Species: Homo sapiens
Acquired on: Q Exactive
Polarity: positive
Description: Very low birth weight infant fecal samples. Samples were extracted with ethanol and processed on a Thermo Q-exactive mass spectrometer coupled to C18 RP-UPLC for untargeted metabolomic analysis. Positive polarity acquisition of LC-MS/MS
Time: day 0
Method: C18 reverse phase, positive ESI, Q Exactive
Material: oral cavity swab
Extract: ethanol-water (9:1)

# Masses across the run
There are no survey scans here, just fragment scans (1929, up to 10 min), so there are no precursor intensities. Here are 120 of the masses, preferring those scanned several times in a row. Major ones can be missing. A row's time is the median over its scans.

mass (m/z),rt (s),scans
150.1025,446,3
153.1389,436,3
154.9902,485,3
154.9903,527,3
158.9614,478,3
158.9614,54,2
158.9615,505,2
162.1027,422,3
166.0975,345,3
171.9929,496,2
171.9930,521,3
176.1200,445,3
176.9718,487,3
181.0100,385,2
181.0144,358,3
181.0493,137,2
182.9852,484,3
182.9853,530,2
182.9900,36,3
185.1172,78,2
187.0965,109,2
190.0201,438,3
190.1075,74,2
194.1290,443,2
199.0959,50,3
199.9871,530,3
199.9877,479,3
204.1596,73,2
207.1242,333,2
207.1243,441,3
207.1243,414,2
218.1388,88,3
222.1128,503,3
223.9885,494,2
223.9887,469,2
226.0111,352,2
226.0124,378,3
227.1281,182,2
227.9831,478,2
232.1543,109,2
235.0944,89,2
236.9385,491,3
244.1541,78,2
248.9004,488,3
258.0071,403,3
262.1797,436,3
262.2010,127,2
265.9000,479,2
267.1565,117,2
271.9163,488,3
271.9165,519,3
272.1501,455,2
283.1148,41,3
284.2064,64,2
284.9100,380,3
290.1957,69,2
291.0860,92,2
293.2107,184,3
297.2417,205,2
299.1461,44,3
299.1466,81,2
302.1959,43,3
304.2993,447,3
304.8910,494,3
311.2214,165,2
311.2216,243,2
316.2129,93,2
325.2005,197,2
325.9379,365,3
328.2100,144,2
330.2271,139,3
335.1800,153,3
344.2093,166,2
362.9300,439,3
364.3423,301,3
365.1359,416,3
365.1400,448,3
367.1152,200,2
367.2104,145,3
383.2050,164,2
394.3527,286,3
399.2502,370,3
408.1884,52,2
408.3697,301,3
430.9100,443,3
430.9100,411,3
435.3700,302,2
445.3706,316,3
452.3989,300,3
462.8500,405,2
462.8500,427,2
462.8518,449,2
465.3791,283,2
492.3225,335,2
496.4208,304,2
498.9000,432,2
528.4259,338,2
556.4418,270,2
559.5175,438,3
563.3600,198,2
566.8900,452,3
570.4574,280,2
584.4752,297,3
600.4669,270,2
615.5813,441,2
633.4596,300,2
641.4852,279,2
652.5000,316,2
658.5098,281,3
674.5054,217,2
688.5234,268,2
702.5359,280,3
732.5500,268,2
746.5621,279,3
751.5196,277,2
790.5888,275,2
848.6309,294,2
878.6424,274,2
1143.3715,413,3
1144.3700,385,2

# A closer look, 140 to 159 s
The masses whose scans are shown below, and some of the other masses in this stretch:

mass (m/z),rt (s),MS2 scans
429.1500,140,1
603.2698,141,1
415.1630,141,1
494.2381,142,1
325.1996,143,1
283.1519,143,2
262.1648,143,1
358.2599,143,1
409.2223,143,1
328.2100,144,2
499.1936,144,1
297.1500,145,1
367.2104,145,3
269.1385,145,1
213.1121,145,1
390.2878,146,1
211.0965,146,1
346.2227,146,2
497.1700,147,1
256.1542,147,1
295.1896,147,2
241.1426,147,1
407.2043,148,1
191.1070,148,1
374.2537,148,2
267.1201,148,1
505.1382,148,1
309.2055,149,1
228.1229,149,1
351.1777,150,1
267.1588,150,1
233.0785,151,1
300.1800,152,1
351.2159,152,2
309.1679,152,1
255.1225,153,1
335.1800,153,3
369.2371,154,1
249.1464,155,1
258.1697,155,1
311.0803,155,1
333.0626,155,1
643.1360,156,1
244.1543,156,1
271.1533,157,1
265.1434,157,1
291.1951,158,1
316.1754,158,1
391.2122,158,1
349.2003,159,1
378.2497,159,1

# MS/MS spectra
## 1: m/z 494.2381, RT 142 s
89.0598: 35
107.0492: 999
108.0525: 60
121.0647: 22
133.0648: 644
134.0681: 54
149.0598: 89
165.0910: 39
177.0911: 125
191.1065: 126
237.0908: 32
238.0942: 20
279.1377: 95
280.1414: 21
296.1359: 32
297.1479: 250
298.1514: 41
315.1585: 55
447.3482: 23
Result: Neutral formula C25H32O9 ([M+NH4]+); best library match 1,7-bis(4-hydroxyphenyl)-5-[(2R,3R,4S,5S,6R)-3,4,5-trihydroxy-6-(hydroxymethyl)oxan-2-yl]oxyheptan-3-one, SMILES O=C(CCc1ccc(O)cc1)CC(CCc1ccc(O)cc1)OC1OC(CO)C(O)C(O)C1O. A positional isomer or stereoisomer could give the same spectrum. Belongs to Phenylpropanoids and polyketides > Diarylheptanoids.
Annotated peaks:
- 107.0492 C7H7O+
- 121.0647 C8H9O+
- 133.0648 C9H9O+
- 149.0598 C9H9O2+
- 165.0910 C10H13O2+
- 177.0911 C11H13O2+
- 191.1065 C12H15O2+
- 297.1479 C19H21O3+ (loss of C6H15NO6)
- 315.1585 C19H23O4+ (loss of C6H13NO5)

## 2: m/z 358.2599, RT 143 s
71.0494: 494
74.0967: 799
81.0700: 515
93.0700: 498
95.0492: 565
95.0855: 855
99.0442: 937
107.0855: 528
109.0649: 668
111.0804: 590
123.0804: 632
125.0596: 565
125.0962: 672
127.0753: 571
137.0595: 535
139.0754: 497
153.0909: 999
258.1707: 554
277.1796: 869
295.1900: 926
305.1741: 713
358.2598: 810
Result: Best ion formula, uncertain: C19H36NO5+. This scan alone may not settle the call. (p = 0.78).
Annotated peaks:
- 71.0494 C4H7O+
- 81.0700 C6H9+
- 93.0700 C7H9+
- 95.0492 C6H7O+
- 95.0855 C7H11+
- 99.0442 C5H7O2+
- 107.0855 C8H11+
- 109.0649 C7H9O+
- 111.0804 C7H11O+
- 123.0804 C8H11O+
- 125.0596 C7H9O2+
- 125.0962 C8H13O+
- 127.0753 C7H11O2+
- 137.0595 C8H9O2+
- 139.0754 C8H11O2+
- 153.0909 C9H13O2+
- 258.1707 C13H24NO4+ (loss of C6H12O)
- 277.1796 C17H25O3+
- 295.1900 C17H27O4+
- 358.2598 precursor

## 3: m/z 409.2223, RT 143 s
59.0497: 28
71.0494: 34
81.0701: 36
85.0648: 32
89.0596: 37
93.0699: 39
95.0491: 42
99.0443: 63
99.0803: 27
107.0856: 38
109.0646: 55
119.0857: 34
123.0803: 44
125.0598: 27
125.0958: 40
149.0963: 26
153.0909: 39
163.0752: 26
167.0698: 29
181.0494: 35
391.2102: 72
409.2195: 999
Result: Best ion formula, uncertain: C20H34NaO7+. (p = 0.63).
Annotated peaks:
- 59.0497 C3H7O+
- 71.0494 C4H7O+
- 81.0701 C6H9+
- 85.0648 C5H9O+
- 89.0596 C4H9O2+
- 93.0699 C7H9+
- 95.0491 C6H7O+
- 99.0443 C5H7O2+
- 99.0803 C6H11O+
- 107.0856 C8H11+
- 109.0646 C7H9O+
- 119.0857 C9H11+
- 123.0803 C8H11O+
- 125.0598 C7H9O2+
- 125.0958 C8H13O+
- 149.0963 C10H13O+
- 153.0909 C9H13O2+
- 163.0752 C10H11O2+
- 167.0698 C9H11O3+
- 181.0494 C9H9O4+
- 391.2102 C20H32NaO6+ (loss of H2O)
- 409.2195 precursor

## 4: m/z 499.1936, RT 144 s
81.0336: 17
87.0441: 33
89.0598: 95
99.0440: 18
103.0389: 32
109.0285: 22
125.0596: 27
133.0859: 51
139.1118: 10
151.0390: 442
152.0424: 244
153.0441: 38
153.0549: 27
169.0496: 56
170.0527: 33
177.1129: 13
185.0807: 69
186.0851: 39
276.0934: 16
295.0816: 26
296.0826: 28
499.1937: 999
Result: Comes out with scan 1, and together they fit one molecule, C25H32O9, as [M+NH4]+ there and [M+Na]+ here. That would make the ion C25H32NaO9+.
Annotated peaks:
- 87.0441 C4H7O2+
- 89.0598 C4H9O2+
- 99.0440 C5H7O2+
- 103.0389 C4H7O3+
- 109.0285 C6H5O2+
- 125.0596 C7H9O2+
- 133.0859 C6H13O3+
- 151.0390 C8H7O3+
- 153.0549 C8H9O3+
- 169.0496 C8H9O4+
- 185.0807 C9H13O4+
- 295.0816 C14H15O7+
- 499.1937 precursor

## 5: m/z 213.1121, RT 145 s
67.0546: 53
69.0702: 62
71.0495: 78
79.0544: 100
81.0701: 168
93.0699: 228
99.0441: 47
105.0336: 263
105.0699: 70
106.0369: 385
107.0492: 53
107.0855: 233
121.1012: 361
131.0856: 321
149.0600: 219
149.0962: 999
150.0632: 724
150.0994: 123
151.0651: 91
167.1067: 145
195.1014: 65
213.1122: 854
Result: Likely formula C11H16O4 ([M+H]+, ion C11H17O4+). (p = 0.82).
Annotated peaks:
- 67.0546 C5H7+ (loss of C6H10O4)
- 69.0702 C5H9+ (loss of C6H8O4)
- 71.0495 C4H7O+ (loss of C7H10O3)
- 79.0544 C6H7+ (loss of C5H10O4)
- 81.0701 C6H9+ (loss of C5H8O4)
- 93.0699 C7H9+ (loss of C4H8O4)
- 99.0441 C5H7O2+ (loss of C6H10O2)
- 105.0336 C7H5O+
- 105.0699 C8H9+ (loss of C3H8O4)
- 107.0492 C7H7O+ (loss of C4H10O3)
- 107.0855 C8H11+ (loss of C3H6O4)
- 121.1012 C9H13+ (loss of C2H4O4)
- 131.0856 C10H11+
- 149.0600 C9H9O2+
- 149.0962 C10H13O+ (loss of CH2O2 + H2O)
- 167.1067 C10H15O2+ (loss of CH2O2)
- 195.1014 C11H15O3+ (loss of H2O)
- 213.1122 precursor

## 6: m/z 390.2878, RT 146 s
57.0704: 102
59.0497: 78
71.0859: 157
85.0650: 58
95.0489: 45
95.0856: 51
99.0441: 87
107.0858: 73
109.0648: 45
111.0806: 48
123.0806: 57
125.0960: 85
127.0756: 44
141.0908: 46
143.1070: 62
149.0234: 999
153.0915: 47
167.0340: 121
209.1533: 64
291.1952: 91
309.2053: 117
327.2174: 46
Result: Small ions: 143.1070 C8H15O2+, 123.0806 C8H11O+, 107.0858 C8H11+, 95.0856 C7H11+, 85.0650 C5H9O+, 71.0859 C5H11+, 59.0497 C3H7O+, 57.0704 C4H9+.

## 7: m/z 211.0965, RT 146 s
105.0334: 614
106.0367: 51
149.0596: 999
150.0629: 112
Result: [M+H]+ of C11H14O4; a weak lead is 2-(2-Hydroxyethoxy)ethyl benzoate, O=C(OCCOCCO)c1ccccc1 or something close to it. (p = 0.52). Likely class: Benzene and substituted derivatives.
Structure candidates for C11H14O4 [M+H]+, most likely first:
- 2-(2-Hydroxyethoxy)ethyl benzoate, O=C(OCCOCCO)c1ccccc1: 0.44
- something else: 0.56
Annotated peaks:
- 105.0334 C7H5O+ (loss of C4H10O3)
- 149.0596 C9H9O2+ (loss of C2H6O2)

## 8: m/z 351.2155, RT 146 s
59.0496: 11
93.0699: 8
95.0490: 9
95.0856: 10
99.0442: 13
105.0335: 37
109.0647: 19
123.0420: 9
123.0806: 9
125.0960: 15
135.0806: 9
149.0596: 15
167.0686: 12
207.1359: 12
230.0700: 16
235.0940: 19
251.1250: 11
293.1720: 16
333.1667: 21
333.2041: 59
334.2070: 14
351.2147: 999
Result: Best ion formula, uncertain: C20H31O5+. This scan alone may not settle the call. (p = 0.81).
Annotated peaks:
- 59.0496 C3H7O+
- 93.0699 C7H9+
- 95.0490 C6H7O+
- 95.0856 C7H11+
- 99.0442 C5H7O2+
- 105.0335 C7H5O+
- 109.0647 C7H9O+
- 123.0806 C8H11O+
- 125.0960 C8H13O+
- 135.0806 C9H11O+
- 149.0596 C9H9O2+
- 351.2147 precursor

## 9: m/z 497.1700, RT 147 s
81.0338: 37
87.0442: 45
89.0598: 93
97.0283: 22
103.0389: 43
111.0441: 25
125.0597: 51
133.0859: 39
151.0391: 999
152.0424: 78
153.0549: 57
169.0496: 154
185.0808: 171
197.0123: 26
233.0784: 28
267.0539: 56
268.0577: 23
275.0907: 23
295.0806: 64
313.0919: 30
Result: Small ions: 153.0549 C8H9O3+, 89.0598 C4H9O2+.

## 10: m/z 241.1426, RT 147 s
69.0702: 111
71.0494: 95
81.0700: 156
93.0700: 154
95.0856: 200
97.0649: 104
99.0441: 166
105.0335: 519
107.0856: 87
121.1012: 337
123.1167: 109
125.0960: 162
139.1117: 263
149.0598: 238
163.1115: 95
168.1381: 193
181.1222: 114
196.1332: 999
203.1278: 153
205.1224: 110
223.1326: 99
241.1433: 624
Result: Best ion formula, uncertain: C13H21O4+. (p = 0.87).
Structure candidates for C13H20O4 [M+H]+, most likely first:
- bis(prop-2-enyl) heptanedioate, C=CCOC(=O)CCCCCC(=O)OCC=C: 0.04
- C#CCOC(=O)CCCCCCCCC(=O)O (in silico): 0.03
- 9-acetyloxynona-2,7-dienyl acetate, CC(=O)OCC=CCCCC=CCOC(C)=O: 0.03
- something else: 0.90
Annotated peaks:
- 69.0702 C5H9+ (loss of C8H12O4)
- 71.0494 C4H7O+ (loss of C9H14O3)
- 81.0700 C6H9+ (loss of C7H12O4)
- 93.0700 C7H9+ (loss of C6H12O4)
- 95.0856 C7H11+ (loss of C6H10O4)
- 97.0649 C6H9O+ (loss of C7H12O3)
- 99.0441 C5H7O2+ (loss of C8H14O2)
- 105.0335 C7H5O+
- 107.0856 C8H11+ (loss of C5H10O4)
- 121.1012 C9H13+ (loss of C4H8O4)
- 123.1167 C9H15+ (loss of C4H6O4)
- 125.0960 C8H13O+ (loss of C5H8O3)
- 139.1117 C9H15O+ (loss of C4H6O3)
- 163.1115 C11H15O+ (loss of C2H6O3)
- 181.1222 C11H17O2+ (loss of C2H4O2)
- 203.1278 C10H19O4+ (loss of C3H2)
- 205.1224 C13H17O2+ (loss of 2 H2O)
- 223.1326 C13H19O3+ (loss of H2O)
- 241.1433 precursor

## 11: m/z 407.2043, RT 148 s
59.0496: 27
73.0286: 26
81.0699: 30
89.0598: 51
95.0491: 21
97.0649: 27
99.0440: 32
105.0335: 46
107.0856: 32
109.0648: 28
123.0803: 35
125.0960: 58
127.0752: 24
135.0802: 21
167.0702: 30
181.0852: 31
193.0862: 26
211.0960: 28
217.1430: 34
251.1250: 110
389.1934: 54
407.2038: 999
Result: Likely formula C20H32O7 ([M+Na]+, ion C20H32NaO7+). This scan alone may not settle the call. (p = 0.87).
Annotated peaks:
- 59.0496 C3H7O+
- 73.0286 C3H5O2+
- 81.0699 C6H9+
- 89.0598 C4H9O2+
- 95.0491 C6H7O+
- 97.0649 C6H9O+
- 99.0440 C5H7O2+
- 105.0335 C7H5O+
- 107.0856 C8H11+
- 109.0648 C7H9O+
- 123.0803 C8H11O+
- 125.0960 C8H13O+
- 127.0752 C7H11O2+
- 135.0802 C9H11O+
- 167.0702 C9H11O3+
- 181.0852 C10H13O3+
- 193.0862 C11H13O3+
- 211.0960 C11H15O4+ (loss of C9H17NaO3)
- 217.1430 C11H21O4+ (loss of C9H11NaO3)
- 251.1250 C12H20NaO4+ (loss of C8H12O3)
- 389.1934 C20H30NaO6+ (loss of H2O)
- 407.2038 precursor

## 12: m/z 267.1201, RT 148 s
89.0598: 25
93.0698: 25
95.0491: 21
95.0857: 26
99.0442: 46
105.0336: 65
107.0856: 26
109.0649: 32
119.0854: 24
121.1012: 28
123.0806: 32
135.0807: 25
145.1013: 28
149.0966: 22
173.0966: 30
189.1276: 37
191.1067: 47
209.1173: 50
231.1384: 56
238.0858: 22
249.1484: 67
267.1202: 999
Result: Small ions: 123.0806 C8H11O+, 121.1012 C9H13+, 107.0856 C8H11+, 99.0442 C5H7O2+, 95.0857 C7H11+, 93.0698 C7H9+, 89.0598 C4H9O2+. Often a marker: 89.0598 (polyethylene glycol unit); isomers are possible.

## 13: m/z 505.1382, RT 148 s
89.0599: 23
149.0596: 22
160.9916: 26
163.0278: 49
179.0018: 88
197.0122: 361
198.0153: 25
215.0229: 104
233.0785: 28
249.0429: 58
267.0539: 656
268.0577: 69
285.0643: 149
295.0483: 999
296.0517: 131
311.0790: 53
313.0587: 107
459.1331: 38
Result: Ranked ion formulas (unconfirmed): C22H25N4O8S+, score 0.12.

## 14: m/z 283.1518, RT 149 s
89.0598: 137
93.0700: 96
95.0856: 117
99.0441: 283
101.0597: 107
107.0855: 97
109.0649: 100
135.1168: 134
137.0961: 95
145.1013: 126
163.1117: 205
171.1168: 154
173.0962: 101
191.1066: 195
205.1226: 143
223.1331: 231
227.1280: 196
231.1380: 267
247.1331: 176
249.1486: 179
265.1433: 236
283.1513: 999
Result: Small ions: 171.1168 C13H15+, 145.1013 C11H13+, 107.0855 C8H11+, 95.0856 C7H11+, 93.0700 C7H9+, 89.0598 C4H9O2+. Often a marker: 89.0598 (polyethylene glycol unit); isomers are possible.

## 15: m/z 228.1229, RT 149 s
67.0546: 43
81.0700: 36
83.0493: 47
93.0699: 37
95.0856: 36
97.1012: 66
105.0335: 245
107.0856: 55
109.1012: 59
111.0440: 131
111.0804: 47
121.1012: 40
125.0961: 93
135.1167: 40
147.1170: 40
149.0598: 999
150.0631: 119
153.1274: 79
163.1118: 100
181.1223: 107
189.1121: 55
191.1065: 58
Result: [M+NH4]+ of C11H14O4, probably 2-(2-Hydroxyethoxy)ethyl benzoate, O=C(OCCOCCO)c1ccccc1. (p = 0.73). Likely class: Benzene and substituted derivatives.
Structure candidates for C11H14O4 [M+NH4]+, most likely first:
- 2-(2-Hydroxyethoxy)ethyl benzoate, O=C(OCCOCCO)c1ccccc1: 0.73
- something else: 0.27
Annotated peaks:
- 67.0546 C5H7+ (loss of C6H11NO4)
- 83.0493 C5H7O+ (loss of C6H11NO3)
- 97.1012 C7H13+ (loss of C4H5NO4)
- 105.0335 C7H5O+ benzoyl
- 107.0856 C8H11+ (loss of C3H7NO4)
- 109.1012 C8H13+ (loss of C3H5NO4)
- 111.0440 C6H7O2+ (loss of C5H11NO2)
- 111.0804 C7H11O+ (loss of C4H7NO3)
- 125.0961 C8H13O+ (loss of C3H5NO3)
- 135.1167 C10H15+ (loss of CH3NO4)
- 149.0598 C9H9O2+ (piece *CCOC(=O)c1ccccc1)
- 153.1274 C10H17O+ (loss of CHNO3)
- 189.1121 C9H17O4+ (loss of C2HN)

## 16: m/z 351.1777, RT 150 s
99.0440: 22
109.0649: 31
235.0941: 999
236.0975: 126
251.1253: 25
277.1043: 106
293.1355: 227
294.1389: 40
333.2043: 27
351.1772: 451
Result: Likely formula C17H28O6 ([M+Na]+, ion C17H28NaO6+). (p = 0.89).
Annotated peaks:
- 235.0941 C11H16NaO4+ (loss of C6H12O2)
- 277.1043 C13H18NaO5+ (loss of C4H10O)
- 293.1355 C14H22NaO5+ (loss of C3H6O)
- 351.1772 precursor

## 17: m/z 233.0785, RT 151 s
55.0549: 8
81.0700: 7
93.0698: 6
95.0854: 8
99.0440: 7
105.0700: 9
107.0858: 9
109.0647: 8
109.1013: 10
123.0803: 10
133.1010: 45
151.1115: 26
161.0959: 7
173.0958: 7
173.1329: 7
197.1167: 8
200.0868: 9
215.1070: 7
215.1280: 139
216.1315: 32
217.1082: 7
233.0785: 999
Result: Appears at about the same time as scan 15, and together they fit one molecule, C11H14O4, as [M+NH4]+ there and [M+Na]+ here. That would make the ion C11H14NaO4+.

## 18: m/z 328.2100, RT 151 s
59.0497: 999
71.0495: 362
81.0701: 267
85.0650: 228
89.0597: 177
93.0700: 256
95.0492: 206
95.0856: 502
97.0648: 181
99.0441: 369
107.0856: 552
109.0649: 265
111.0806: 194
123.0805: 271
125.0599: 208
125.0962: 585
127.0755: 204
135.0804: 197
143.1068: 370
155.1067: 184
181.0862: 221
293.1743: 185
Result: Best ion formula, uncertain: C17H30NO5+. This scan alone may not settle the call. (p = 0.80).
Annotated peaks:
- 59.0497 C3H7O+
- 71.0495 C4H7O+
- 81.0701 C6H9+
- 85.0650 C5H9O+
- 93.0700 C7H9+
- 95.0492 C6H7O+
- 95.0856 C7H11+
- 97.0648 C6H9O+
- 99.0441 C5H7O2+
- 107.0856 C8H11+
- 109.0649 C7H9O+
- 111.0806 C7H11O+
- 123.0805 C8H11O+
- 125.0599 C7H9O2+
- 125.0962 C8H13O+
- 127.0755 C7H11O2+
- 135.0804 C9H11O+ (loss of C8H19NO4)
- 143.1068 C8H15O2+ (loss of C9H15NO3)
- 155.1067 C9H15O2+ (loss of C8H15NO3)
- 181.0862 C10H13O3+ (loss of C7H17NO2)
- 293.1743 C17H25O4+ (loss of H2O + NH3)

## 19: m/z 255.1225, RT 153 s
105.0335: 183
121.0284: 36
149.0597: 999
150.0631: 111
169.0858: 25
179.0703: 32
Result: [M+H]+ of C13H18O5, probably 2-[2-(2-hydroxyethoxy)ethoxy]ethyl benzoate, O=C(OCCOCCOCCO)c1ccccc1. (p = 0.79). Likely class: Benzene and substituted derivatives.
Structure candidates for C13H18O5 [M+H]+, most likely first:
- 2-[2-(2-hydroxyethoxy)ethoxy]ethyl benzoate, O=C(OCCOCCOCCO)c1ccccc1: 0.79
- something else: 0.21
Annotated peaks:
- 105.0335 C7H5O+ benzoyl
- 149.0597 C9H9O2+ (piece *CCOC(=O)c1ccccc1)

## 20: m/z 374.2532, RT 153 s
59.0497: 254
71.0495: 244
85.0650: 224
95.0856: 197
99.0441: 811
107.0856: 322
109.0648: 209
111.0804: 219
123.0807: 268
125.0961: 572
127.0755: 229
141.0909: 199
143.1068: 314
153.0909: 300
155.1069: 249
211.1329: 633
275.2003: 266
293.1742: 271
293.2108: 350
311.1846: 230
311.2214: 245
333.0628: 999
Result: Likely formula C19H32O6 ([M+NH4]+, ion C19H36NO6+). (p = 0.90).
Annotated peaks:
- 59.0497 C3H7O+
- 71.0495 C4H7O+
- 85.0650 C5H9O+
- 95.0856 C7H11+
- 99.0441 C5H7O2+
- 107.0856 C8H11+
- 109.0648 C7H9O+
- 111.0804 C7H11O+
- 123.0807 C8H11O+
- 125.0961 C8H13O+
- 127.0755 C7H11O2+
- 141.0909 C8H13O2+
- 143.1068 C8H15O2+
- 153.0909 C9H13O2+
- 155.1069 C9H15O2+
- 211.1329 C12H19O3+ (loss of C7H17NO3)
- 275.2003 C18H27O2+
- 293.1742 C17H25O4+
- 293.2108 C18H29O3+
- 311.1846 C17H27O5+
- 311.2214 C18H31O4+ (loss of CH5NO2)

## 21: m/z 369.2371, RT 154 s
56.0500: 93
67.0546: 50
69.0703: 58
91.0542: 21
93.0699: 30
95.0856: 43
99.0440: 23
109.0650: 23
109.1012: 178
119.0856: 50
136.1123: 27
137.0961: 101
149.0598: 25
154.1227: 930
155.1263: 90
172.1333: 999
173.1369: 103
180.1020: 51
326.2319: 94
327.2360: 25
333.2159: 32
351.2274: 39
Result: Best ion formula, uncertain: C19H33N2O5+. (p = 0.72).
Annotated peaks:
- 56.0500 C3H6N+
- 67.0546 C5H7+
- 69.0703 C5H9+
- 95.0856 C7H11+
- 109.1012 C8H13+
- 119.0856 C9H11+
- 137.0961 C9H13O+
- 154.1227 C9H16NO+
- 172.1333 C9H18NO2+ (loss of C10H15NO3)
- 180.1020 C10H14NO2+ (loss of C9H19NO3)
- 326.2319 C18H32NO4+ (loss of HNCO)

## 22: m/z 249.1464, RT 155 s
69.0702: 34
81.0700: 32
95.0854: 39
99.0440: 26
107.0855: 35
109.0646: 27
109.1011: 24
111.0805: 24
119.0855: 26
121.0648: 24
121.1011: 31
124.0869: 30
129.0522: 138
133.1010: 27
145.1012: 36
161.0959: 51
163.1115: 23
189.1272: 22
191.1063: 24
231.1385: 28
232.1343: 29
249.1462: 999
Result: Likely formula C13H22O3 ([M+Na]+, ion C13H22NaO3+). This scan alone may not settle the call. (p = 0.72).
Annotated peaks:
- 69.0702 C5H9+ (loss of C8H13NaO3)
- 81.0700 C6H9+ (loss of C7H13NaO3)
- 95.0854 C7H11+ (loss of C6H11NaO3)
- 99.0440 C5H7O2+ (loss of C8H15NaO)
- 107.0855 C8H11+ (loss of C5H11NaO3)
- 109.0646 C7H9O+ (loss of C6H13NaO2)
- 109.1011 C8H13+ (loss of C5H9NaO3)
- 111.0805 C7H11O+ (loss of C6H11NaO2)
- 119.0855 C9H11+
- 121.0648 C8H9O+
- 121.1011 C9H13+ (loss of C4H9NaO3)
- 129.0522 C4H10NaO3+ (loss of C9H12)
- 133.1010 C10H13+
- 145.1012 C11H13+
- 161.0959 C11H13O+
- 163.1115 C11H15O+
- 189.1272 C13H17O+
- 249.1462 precursor

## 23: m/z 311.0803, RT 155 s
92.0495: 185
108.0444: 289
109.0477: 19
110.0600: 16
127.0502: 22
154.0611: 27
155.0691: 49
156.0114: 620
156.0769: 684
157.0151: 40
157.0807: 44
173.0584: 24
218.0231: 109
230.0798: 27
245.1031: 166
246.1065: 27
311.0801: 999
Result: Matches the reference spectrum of Sulfadimethoxine. Formula C12H14N4O4S, ion [M+H]+, structure n1c(NS(=O)(=O)c2ccc(N)cc2)cc(OC)nc1OC. Alternative with the same formula: Sulfadoxine (COc1ncnc(NS(=O)(=O)c2ccc(N)cc2)c1OC). (Benzenoids > Benzene and substituted derivatives).
Annotated peaks:
- 92.0495 C6H6N+
- 108.0444 C6H6NO+
- 110.0600 C6H8NO+
- 127.0502 C5H7N2O2+ (loss of C7H8N2O2S)
- 154.0611 C6H8N3O2+ (loss of C6H7NO2S)
- 156.0114 C6H6NO2S+ (loss of C6H9N3O2)
- 156.0769 C6H10N3O2+ (loss of C6H5NO2S)
- 218.0231 C6H8N3O4S+ (loss of C6H7N)
- 245.1031 C12H13N4O2+ (loss of H2O2S)
- 311.0801 precursor

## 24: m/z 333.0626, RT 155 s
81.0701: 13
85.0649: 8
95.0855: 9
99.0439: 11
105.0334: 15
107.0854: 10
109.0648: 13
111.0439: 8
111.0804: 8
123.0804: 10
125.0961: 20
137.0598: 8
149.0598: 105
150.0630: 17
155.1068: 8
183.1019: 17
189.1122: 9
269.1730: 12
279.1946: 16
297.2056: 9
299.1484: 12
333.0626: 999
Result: Appears at about the same time as scan 23, and together they fit one molecule, C12H14N4O4S, as [M+H]+ there and [M+Na]+ here. Likely Sulfadimethoxine, COc1cc(NS(=O)(=O)c2ccc(N)cc2)nc(OC)n1 or a close isomer (C12H14N4O4S, [M+Na]+). Another ion of the same compound would help confirm this. (p = 0.75).
Annotated peaks:
- 81.0701 C6H9+
- 85.0649 C5H9O+
- 95.0855 C7H11+
- 99.0439 C5H7O2+
- 105.0334 C7H5O+
- 107.0854 C8H11+
- 109.0648 C7H9O+
- 111.0439 C6H7O2+
- 111.0804 C7H11O+
- 123.0804 C8H11O+
- 125.0961 C8H13O+
- 137.0598 C8H9O2+ (loss of C4H5N4NaO2S)
- 149.0598 C9H9O2+ (loss of C3H5N4NaO2S)
- 183.1019 C11H14NNa+•
- 333.0626 precursor

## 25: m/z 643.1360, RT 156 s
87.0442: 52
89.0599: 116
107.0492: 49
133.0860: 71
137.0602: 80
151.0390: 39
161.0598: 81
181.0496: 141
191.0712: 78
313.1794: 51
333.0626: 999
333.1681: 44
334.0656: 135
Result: Comes out with scan 23, and the two masses fit one molecule, C12H14N4O4S, as [M+H]+ there and [2M+Na]+ here. From this scan alone: Small ions: 89.0599 C4H9O2+, 87.0442 C4H7O2+.

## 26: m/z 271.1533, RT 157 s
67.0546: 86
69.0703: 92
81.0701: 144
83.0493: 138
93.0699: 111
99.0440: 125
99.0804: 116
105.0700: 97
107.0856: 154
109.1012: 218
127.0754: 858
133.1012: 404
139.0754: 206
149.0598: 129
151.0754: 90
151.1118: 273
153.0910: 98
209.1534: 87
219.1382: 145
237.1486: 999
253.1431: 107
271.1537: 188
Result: Best ion formula, uncertain: C14H23O5+. This scan alone may not settle the call. (p = 0.69).
Annotated peaks:
- 67.0546 C5H7+
- 69.0703 C5H9+
- 81.0701 C6H9+ (loss of C8H14O5)
- 83.0493 C5H7O+ (loss of C9H16O4)
- 93.0699 C7H9+ (loss of C7H14O5)
- 99.0440 C5H7O2+ (loss of C9H16O3)
- 99.0804 C6H11O+ (loss of C8H12O4)
- 105.0700 C8H9+ (loss of C6H14O5)
- 107.0856 C8H11+ (loss of C6H12O5)
- 109.1012 C8H13+ (loss of C6H10O5)
- 127.0754 C7H11O2+ (loss of C7H12O3)
- 133.1012 C10H13+ (loss of C4H10O5)
- 139.0754 C8H11O2+ (loss of C6H12O3)
- 149.0598 C9H9O2+
- 151.0754 C9H11O2+ (loss of C5H12O3)
- 151.1118 C10H15O+ (loss of C4H8O4)
- 153.0910 C9H13O2+ (loss of C5H10O3)
- 209.1534 C13H21O2+ (loss of CH2O3)
- 253.1431 C14H21O4+ (loss of H2O)
- 271.1537 precursor

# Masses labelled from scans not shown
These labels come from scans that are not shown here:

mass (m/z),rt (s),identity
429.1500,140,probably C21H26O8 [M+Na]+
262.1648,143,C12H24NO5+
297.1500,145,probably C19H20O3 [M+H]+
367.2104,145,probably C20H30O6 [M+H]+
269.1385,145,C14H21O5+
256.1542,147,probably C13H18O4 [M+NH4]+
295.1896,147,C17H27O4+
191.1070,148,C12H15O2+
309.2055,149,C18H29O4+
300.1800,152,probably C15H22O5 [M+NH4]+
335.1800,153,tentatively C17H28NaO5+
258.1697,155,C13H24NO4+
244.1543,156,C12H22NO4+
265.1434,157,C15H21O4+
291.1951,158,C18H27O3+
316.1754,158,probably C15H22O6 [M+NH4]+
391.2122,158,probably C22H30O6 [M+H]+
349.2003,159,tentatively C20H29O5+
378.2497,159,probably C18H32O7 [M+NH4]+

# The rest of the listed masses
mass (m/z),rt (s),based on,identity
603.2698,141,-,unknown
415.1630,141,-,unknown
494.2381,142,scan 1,"putatively 1,7-bis(4-hydroxyphenyl)-5-[(2R,3R,4S,5S,6R)-3,4,5-trihydroxy-6-(hydroxymethyl)oxan-2-yl]oxyheptan-3-one or an isomer, C25H32O9 [M+NH4]+"
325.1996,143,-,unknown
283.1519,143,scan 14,unknown
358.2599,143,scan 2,tentatively C19H36NO5+
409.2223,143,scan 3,tentatively C20H34NaO7+
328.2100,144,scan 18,tentatively C17H30NO5+
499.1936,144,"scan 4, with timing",probably [M+Na]+ of the molecule that gives 494.2381 (C25H32O9)
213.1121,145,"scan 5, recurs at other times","probably C11H16O4 [M+H]+ (perhaps background, or a peak's tail)"
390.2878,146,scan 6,unknown
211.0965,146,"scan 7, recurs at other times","tentatively 2-(2-Hydroxyethoxy)ethyl benzoate or an isomer, C11H14O4 [M+H]+, usually a lab contaminant (perhaps background, or a peak's tail)"
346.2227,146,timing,probably [M+NH4]+ of the molecule that gives 351.1777 (C17H28O6)
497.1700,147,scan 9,unknown
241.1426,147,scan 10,tentatively C13H21O4+
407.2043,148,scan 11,probably C20H32O7 [M+Na]+
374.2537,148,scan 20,probably C19H32O6 [M+NH4]+
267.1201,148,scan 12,unknown
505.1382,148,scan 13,unknown
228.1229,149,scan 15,"likely 2-(2-Hydroxyethoxy)ethyl benzoate, C11H14O4 [M+NH4]+, usually a lab contaminant"
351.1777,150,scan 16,probably C17H28O6 [M+Na]+
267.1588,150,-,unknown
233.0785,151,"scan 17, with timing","probably [M+Na]+ of the molecule that gives 228.1229 (likely 2-(2-Hydroxyethoxy)ethyl benzoate), usually a lab contaminant"
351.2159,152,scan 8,tentatively C20H31O5+
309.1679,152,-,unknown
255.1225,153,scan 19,"likely 2-[2-(2-hydroxyethoxy)ethoxy]ethyl benzoate, C13H18O5 [M+H]+, usually a lab contaminant"
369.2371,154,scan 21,tentatively C19H33N2O5+
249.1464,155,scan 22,probably C13H22O3 [M+Na]+
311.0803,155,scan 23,"putatively Sulfadimethoxine or an isomer, C12H14N4O4S [M+H]+, often an added standard"
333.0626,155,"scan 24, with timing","probably [M+Na]+ of the molecule that gives 311.0803 (putatively Sulfadimethoxine or an isomer), often an added standard"
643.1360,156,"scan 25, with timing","probably [2M+Na]+ of the molecule that gives 311.0803 (putatively Sulfadimethoxine or an isomer), often an added standard"
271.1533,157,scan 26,tentatively C14H23O5+

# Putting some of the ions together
- At 142 s, 2 masses probably come from one molecule, putatively 1,7-bis(4-hydroxyphenyl)-5-[(2R,3R,4S,5S,6R)-3,4,5-trihydroxy-6-(hydroxymethyl)oxan-2-yl]oxyheptan-3-one or an isomer (C25H32O9): 494.2381 [M+NH4]+ and 499.1936 [M+Na]+.
- At 149 s, 2 masses probably come from one molecule, likely 2-(2-Hydroxyethoxy)ethyl benzoate (C11H14O4), usually a lab contaminant: 228.1229 [M+NH4]+ and 233.0785 [M+Na]+.
- At 150 s, 2 masses probably come from one molecule, C17H28O6: 351.1777 [M+Na]+ and 346.2227 [M+NH4]+.
- At 155 s, 3 masses probably come from one molecule, putatively Sulfadimethoxine or an isomer (C12H14N4O4S), often an added standard: 311.0803 [M+H]+, 333.0626 [M+Na]+ and 643.1360 [2M+Na]+.